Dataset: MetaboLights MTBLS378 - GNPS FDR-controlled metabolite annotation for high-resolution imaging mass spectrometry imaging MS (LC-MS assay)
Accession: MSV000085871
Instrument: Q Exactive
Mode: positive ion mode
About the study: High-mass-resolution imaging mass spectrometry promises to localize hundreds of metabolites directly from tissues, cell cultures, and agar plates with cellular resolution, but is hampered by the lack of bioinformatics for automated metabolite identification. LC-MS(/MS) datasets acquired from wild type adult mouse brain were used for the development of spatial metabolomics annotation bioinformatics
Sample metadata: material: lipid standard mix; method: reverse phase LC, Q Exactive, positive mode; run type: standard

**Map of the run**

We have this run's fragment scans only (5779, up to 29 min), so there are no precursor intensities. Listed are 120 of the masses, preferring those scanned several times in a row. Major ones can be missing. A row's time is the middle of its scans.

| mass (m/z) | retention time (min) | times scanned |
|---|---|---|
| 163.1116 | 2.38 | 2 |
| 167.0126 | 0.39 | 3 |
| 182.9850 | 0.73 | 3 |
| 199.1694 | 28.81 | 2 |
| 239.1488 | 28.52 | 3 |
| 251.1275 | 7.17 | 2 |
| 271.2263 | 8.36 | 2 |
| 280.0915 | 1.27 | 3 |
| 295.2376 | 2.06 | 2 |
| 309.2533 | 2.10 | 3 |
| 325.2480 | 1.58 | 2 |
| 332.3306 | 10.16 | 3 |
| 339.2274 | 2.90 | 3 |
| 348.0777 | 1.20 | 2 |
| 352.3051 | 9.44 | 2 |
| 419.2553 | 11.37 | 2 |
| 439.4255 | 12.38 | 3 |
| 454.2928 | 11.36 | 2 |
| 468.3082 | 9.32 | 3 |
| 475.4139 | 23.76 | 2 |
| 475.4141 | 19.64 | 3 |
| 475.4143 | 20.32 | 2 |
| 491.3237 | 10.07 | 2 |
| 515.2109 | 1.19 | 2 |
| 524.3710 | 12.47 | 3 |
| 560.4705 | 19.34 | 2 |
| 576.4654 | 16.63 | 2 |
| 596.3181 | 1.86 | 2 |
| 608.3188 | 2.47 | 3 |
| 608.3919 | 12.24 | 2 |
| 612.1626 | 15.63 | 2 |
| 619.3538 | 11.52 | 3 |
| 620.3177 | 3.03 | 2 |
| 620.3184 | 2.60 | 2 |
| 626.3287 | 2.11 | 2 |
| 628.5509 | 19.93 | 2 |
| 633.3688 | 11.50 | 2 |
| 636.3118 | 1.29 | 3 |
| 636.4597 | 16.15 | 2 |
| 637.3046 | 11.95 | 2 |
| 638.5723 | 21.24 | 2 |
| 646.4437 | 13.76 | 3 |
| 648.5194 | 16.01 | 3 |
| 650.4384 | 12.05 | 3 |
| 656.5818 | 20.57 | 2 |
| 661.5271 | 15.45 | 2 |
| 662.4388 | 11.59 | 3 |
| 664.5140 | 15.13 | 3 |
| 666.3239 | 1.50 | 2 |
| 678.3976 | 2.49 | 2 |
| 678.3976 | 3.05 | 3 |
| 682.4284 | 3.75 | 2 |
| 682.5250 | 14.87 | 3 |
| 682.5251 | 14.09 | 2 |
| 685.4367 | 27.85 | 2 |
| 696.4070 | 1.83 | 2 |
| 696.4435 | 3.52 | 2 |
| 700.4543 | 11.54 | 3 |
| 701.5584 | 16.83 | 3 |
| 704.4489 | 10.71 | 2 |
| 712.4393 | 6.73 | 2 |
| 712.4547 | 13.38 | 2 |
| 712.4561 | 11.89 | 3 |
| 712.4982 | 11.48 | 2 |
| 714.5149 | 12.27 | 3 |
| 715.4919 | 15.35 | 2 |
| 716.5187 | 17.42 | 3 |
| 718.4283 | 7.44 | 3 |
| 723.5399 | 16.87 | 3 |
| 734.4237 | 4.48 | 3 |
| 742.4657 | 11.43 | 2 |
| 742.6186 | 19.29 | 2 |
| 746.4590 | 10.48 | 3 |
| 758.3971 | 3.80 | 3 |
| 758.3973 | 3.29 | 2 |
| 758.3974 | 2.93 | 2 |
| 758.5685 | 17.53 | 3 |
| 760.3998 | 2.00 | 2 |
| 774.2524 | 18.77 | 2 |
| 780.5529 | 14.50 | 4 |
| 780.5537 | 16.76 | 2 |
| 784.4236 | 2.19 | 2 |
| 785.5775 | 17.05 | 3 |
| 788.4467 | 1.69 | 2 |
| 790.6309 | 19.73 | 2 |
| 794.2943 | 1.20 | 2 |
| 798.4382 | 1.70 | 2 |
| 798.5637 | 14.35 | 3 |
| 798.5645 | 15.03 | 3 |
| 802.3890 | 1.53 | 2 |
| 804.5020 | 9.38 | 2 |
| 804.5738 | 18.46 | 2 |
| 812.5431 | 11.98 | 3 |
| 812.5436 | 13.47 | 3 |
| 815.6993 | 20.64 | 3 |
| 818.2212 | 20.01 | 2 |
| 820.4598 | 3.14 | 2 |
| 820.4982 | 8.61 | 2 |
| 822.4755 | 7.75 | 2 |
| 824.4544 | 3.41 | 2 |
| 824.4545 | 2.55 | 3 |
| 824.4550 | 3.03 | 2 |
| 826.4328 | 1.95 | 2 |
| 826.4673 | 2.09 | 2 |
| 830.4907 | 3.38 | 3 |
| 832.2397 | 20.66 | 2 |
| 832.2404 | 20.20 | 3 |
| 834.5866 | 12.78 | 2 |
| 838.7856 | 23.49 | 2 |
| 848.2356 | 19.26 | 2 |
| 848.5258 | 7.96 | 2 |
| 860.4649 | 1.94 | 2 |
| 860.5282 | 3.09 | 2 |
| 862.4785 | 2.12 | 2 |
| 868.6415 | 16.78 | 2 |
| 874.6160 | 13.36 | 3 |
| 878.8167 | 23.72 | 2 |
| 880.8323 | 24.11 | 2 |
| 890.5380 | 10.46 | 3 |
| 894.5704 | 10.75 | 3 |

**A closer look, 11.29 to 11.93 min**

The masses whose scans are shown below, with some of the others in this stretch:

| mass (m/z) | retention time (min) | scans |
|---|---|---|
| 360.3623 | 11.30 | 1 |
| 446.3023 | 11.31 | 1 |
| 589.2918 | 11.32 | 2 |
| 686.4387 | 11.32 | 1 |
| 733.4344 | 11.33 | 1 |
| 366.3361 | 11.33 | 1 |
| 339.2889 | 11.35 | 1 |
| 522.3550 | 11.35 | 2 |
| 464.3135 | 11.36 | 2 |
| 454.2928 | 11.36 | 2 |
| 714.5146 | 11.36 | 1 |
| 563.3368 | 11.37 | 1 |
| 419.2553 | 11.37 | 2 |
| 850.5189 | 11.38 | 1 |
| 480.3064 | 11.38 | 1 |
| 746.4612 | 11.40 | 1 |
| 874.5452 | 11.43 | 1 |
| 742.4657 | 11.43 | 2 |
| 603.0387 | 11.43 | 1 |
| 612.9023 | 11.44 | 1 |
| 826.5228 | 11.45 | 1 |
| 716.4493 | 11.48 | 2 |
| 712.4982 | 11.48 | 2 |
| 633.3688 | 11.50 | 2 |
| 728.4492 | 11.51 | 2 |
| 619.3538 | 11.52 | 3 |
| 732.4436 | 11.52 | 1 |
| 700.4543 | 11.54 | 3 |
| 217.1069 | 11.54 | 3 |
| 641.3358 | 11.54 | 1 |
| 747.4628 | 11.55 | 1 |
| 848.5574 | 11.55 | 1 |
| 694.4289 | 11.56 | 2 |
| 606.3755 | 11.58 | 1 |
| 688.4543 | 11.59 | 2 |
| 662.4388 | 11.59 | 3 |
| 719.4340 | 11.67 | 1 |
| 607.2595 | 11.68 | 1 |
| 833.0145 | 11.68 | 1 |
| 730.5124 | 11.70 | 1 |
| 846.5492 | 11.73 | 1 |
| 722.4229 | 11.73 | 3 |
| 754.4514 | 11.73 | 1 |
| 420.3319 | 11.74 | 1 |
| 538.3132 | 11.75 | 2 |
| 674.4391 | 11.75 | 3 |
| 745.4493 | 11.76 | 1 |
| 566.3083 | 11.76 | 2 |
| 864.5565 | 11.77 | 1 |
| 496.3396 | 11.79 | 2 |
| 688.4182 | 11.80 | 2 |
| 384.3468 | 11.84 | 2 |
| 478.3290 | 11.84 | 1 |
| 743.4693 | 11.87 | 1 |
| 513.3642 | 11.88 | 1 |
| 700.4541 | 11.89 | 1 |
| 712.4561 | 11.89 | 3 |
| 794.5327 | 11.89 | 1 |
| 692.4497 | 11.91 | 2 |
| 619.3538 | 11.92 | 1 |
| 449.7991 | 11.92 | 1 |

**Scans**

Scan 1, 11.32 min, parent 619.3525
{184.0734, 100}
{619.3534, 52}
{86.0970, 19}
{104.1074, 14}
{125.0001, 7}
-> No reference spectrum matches. No formula scored well. Low-mass fragments fit 104.1074 C5H14NO+, 86.0970 C5H12N+.

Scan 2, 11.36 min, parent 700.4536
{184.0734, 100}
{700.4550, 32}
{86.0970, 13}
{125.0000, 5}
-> Tentative composition C37H67NO9P+. A better scan would help confirm this.
Peak assignments: m/z 700.4550 precursor | m/z 86.0970 C5H12N+

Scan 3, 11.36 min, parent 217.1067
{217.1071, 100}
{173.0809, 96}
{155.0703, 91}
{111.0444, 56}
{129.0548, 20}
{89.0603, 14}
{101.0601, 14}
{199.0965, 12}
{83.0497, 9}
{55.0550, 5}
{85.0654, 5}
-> [M+H]+ of C10H16O5; best candidate, uncertain: Lactone G (AA-DEG), O=C1CCCCC(=O)OCCOCCO1.
Peak assignments: m/z 217.1071 precursor | m/z 199.0965 C10H15O4+ loss of H2O | m/z 173.0809 C8H13O4+ loss of C2H4O | m/z 155.0703 C8H11O3+ loss of C2H6O2 | m/z 129.0548 C6H9O3+ loss of C4H8O2 | m/z 111.0444 C6H7O2+ | m/z 101.0601 C5H9O2+ | m/z 89.0603 C4H9O2+ | m/z 85.0654 C5H9O+ | m/z 83.0497 C5H7O+ | m/z 55.0550 C4H7+
Candidates for C10H16O5 [M+H]+, with the chance of each: Lactone G (AA-DEG), O=C1CCCCC(=O)OCCOCCO1 62% | something else 38%

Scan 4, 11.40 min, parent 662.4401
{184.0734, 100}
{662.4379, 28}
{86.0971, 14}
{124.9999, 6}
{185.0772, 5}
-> Likely the lipid PS O-28:2 (C34H64NO9P, [M+H]+).
Peak assignments: m/z 662.4379 precursor | m/z 86.0971 C5H12N+

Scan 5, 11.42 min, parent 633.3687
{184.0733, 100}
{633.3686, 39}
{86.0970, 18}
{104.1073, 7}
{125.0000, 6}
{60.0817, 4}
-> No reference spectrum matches. No formula scored well. Low-mass fragments fit 104.1073 C5H14NO+, 86.0970 C5H12N+.

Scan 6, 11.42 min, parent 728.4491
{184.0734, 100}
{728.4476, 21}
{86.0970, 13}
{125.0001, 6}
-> Tentatively the lipid PS 32:4 (C38H66NO10P, [M+H]+).
Peak assignments: m/z 728.4476 precursor | m/z 86.0970 C5H12N+

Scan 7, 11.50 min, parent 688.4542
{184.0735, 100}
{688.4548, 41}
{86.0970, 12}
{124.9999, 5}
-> Tentative composition C36H67NO9P+.
Peak assignments: m/z 688.4548 precursor | m/z 86.0970 C5H12N+

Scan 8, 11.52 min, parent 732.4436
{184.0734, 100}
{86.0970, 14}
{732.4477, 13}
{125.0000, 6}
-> Tentative composition C37H67NO11P+.
Peak assignments: m/z 732.4477 precursor | m/z 86.0970 C5H12N+

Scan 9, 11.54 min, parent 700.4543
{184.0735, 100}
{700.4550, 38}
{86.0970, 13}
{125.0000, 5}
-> Tentative composition C37H67NO9P+. A better scan would help confirm this.
Peak assignments: m/z 700.4550 precursor | m/z 86.0970 C5H12N+

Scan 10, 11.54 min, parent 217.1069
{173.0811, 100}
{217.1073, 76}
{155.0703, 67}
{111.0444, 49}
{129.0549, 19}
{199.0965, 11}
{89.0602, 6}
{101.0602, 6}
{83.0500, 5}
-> [M+H]+ of C10H16O5; best candidate, uncertain: Lactone G (AA-DEG), O=C1CCCCC(=O)OCCOCCO1.
Peak assignments: m/z 217.1073 precursor | m/z 199.0965 C10H15O4+ loss of H2O | m/z 173.0811 C8H13O4+ loss of C2H4O | m/z 155.0703 C8H11O3+ loss of C2H6O2 | m/z 129.0549 C6H9O3+ loss of C4H8O2 | m/z 111.0444 C6H7O2+ | m/z 101.0602 C5H9O2+ | m/z 89.0602 C4H9O2+ | m/z 83.0500 C5H7O+
Candidates for C10H16O5 [M+H]+, with the chance of each: Lactone G (AA-DEG), O=C1CCCCC(=O)OCCOCCO1 62% | something else 38%

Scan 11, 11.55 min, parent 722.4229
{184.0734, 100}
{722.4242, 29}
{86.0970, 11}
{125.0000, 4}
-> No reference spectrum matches. Ranked ion formulas (unconfirmed): C35H65NO12P+ 0.86. If right, neutral C35H64NO12P, [M+H]+. Low-mass fragments fit 86.0970 C5H12N+.

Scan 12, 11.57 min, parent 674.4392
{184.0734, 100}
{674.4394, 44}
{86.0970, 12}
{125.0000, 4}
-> Tentative composition C35H65NO9P+. Class: Glycerophospholipids.
Peak assignments: m/z 674.4394 precursor | m/z 86.0970 C5H12N+

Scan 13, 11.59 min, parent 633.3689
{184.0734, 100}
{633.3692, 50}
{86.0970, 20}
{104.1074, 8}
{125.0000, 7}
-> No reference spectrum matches. No formula scored well. Low-mass fragments fit 104.1074 C5H14NO+, 86.0970 C5H12N+.

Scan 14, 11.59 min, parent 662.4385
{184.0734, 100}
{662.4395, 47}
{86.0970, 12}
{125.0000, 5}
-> Likely the lipid PS O-28:2 (C34H64NO9P, [M+H]+).
Peak assignments: m/z 662.4395 precursor | m/z 86.0970 C5H12N+

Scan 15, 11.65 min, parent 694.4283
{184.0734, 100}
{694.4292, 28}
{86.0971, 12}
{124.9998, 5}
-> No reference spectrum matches. Ranked ion formulas (unconfirmed): C34H65NO11P+ 0.65; C39H61NNaO8+ 0.09. If right, neutral C34H64NO11P, [M+H]+. Low-mass fragments fit 86.0971 C5H12N+.

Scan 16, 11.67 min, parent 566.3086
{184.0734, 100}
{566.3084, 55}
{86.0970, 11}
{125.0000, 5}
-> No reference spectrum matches. Ranked ion formulas (unconfirmed): C31H45NNaO7+ 0.37. Low-mass fragments fit 86.0970 C5H12N+.

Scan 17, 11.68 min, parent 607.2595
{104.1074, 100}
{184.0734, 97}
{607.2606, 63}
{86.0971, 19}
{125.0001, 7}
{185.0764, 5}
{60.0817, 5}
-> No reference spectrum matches. No formula scored well. Low-mass fragments fit 104.1074 C5H14NO+, 86.0971 C5H12N+. Commonly read as 104.1074 (choline), though other structures fit.

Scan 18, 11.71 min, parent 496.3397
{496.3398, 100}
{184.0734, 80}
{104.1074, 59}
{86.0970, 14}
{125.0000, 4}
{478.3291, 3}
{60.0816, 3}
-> lysophosphatidylcholine; LPC 16:0; C24H50NO7P; [M+H]+. The spectrum gives chain length, not branching or attachment site.
Peak assignments: m/z 496.3398 precursor | m/z 104.1074 C5H14NO+ | m/z 86.0970 C5H12N+ | m/z 60.0816 C3H10N+

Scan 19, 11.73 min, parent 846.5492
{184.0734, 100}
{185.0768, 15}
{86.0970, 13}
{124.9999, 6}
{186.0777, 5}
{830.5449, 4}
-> Tentatively the lipid PC 36:4;O4 (C44H80NO12P, [M+H]+).
Peak assignments: m/z 86.0970 C5H12N+

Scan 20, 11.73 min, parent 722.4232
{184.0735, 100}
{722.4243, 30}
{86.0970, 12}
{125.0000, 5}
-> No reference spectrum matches. Ranked ion formulas (unconfirmed): C35H65NO12P+ 0.87. If right, neutral C35H64NO12P, [M+H]+. Low-mass fragments fit 86.0970 C5H12N+.

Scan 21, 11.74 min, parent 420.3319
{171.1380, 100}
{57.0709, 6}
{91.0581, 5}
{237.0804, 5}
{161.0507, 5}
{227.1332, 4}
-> [M+NH4]+ of C22H42O6; a weak lead is Triethylene glycol bis(2-ethylhexanoate), CCCCC(CC)C(=O)OCCOCCOCCOC(=O)C(CC)CCCC or something close to it.
Peak assignments: m/z 171.1380 C10H19O2+ | m/z 57.0709 C4H9+
Candidates for C22H42O6 [M+NH4]+, with the chance of each: Triethylene glycol bis(2-ethylhexanoate), CCCCC(CC)C(=O)OCCOCCOCCOC(=O)C(CC)CCCC 20% | 2-[2-[2-(2-ethylhexanoyloxy)ethoxy]ethoxy]ethyl octanoate, CCCCCCCC(=O)OCCOCCOCCOC(=O)C(CC)CCCC 6% | something else 74%

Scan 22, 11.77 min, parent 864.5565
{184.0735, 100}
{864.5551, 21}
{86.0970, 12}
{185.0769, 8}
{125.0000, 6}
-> Precursor ion composition C51H79NO8P+; no structure assigned.
Peak assignments: m/z 864.5551 precursor | m/z 86.0970 C5H12N+

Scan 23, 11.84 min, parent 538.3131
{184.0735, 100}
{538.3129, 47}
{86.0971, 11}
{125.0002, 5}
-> Tentatively the lipid PC 17:1;O (C25H48NO9P, [M+H]+).
Peak assignments: m/z 538.3129 precursor | m/z 86.0971 C5H12N+

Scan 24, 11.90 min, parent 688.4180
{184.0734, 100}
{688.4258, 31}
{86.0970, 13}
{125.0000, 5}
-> Ion C35H63NO10P+, likely [M+H]+ of C35H62NO10P; structure open.
Peak assignments: m/z 688.4258 precursor | m/z 86.0970 C5H12N+

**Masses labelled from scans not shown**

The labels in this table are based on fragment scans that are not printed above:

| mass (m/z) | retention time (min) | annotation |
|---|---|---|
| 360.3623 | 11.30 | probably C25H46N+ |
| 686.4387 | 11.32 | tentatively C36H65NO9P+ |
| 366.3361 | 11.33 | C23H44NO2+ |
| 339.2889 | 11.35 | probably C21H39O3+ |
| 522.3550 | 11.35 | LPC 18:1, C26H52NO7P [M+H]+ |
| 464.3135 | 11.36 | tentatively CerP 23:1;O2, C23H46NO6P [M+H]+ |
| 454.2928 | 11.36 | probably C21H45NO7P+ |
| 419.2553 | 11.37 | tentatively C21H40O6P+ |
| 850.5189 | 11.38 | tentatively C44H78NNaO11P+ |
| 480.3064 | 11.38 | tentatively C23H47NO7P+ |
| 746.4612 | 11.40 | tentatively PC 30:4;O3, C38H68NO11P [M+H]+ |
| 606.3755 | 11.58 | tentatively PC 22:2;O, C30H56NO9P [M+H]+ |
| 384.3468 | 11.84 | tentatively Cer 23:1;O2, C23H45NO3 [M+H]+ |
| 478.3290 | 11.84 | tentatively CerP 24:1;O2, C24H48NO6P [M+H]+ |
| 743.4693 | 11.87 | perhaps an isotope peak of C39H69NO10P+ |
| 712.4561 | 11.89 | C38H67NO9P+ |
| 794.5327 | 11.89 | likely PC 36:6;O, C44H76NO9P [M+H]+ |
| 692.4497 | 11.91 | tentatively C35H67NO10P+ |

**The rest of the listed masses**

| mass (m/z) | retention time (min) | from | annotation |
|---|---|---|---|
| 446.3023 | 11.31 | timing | probably [M+H-H2O]+ of the molecule that gives 464.3135 (tentatively CerP 23:1;O2) |
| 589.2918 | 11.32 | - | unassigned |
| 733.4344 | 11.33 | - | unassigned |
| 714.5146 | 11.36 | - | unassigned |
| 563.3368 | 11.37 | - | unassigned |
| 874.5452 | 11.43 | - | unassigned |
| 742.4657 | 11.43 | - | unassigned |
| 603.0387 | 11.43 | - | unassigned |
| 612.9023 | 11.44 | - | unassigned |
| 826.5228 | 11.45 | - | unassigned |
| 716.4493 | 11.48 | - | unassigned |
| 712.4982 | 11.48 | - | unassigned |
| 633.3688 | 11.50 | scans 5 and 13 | unassigned |
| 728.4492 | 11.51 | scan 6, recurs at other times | tentatively PS 32:4, C38H66NO10P [M+H]+ (perhaps background, or a peak's tail) |
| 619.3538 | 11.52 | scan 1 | unassigned |
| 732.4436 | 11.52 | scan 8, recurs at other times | tentatively C37H67NO11P+ (perhaps background, or a peak's tail) |
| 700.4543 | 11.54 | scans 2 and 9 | tentatively C37H67NO9P+ |
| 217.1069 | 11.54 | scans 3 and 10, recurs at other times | tentatively Lactone G (AA-DEG), C10H16O5 [M+H]+, usually a lab contaminant (perhaps background, or a peak's tail) |
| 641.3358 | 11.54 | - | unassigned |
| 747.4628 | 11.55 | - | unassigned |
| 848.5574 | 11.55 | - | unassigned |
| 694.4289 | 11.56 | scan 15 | unassigned |
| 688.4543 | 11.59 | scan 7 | tentatively C36H67NO9P+ |
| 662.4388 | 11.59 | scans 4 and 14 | likely PS O-28:2, C34H64NO9P [M+H]+ |
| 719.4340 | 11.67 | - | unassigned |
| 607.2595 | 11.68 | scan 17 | unassigned |
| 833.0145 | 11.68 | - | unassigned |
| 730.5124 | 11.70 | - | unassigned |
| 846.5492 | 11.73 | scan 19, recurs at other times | tentatively PC 36:4;O4, C44H80NO12P [M+H]+ (perhaps background, or a peak's tail) |
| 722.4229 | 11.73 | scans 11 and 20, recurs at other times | unassigned (perhaps background, or a peak's tail) |
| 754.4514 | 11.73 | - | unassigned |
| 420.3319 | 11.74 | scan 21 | tentatively Triethylene glycol bis(2-ethylhexanoate) or an isomer, C22H42O6 [M+NH4]+, usually a lab contaminant |
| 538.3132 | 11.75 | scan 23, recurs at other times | tentatively PC 17:1;O, C25H48NO9P [M+H]+ (perhaps background, or a peak's tail) |
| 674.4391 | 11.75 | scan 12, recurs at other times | tentatively C35H65NO9P+ (perhaps background, or a peak's tail) |
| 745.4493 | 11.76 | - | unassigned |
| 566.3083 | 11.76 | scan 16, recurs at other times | unassigned (perhaps background, or a peak's tail) |
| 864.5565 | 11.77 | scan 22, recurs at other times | C51H79NO8P+ (perhaps background, or a peak's tail) |
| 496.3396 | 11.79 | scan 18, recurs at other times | LPC 16:0, C24H50NO7P [M+H]+ (perhaps background, or a peak's tail) |
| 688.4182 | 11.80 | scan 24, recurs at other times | probably C35H62NO10P [M+H]+ (perhaps background, or a peak's tail) |
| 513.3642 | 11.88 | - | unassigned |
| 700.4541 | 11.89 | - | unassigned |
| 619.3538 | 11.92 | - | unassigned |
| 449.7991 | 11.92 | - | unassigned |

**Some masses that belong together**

- At 11.36 min, 2 masses probably come from one molecule, tentatively CerP 23:1;O2 (C23H46NO6P): 464.3135 [M+H]+ and 446.3023 [M+H-H2O]+.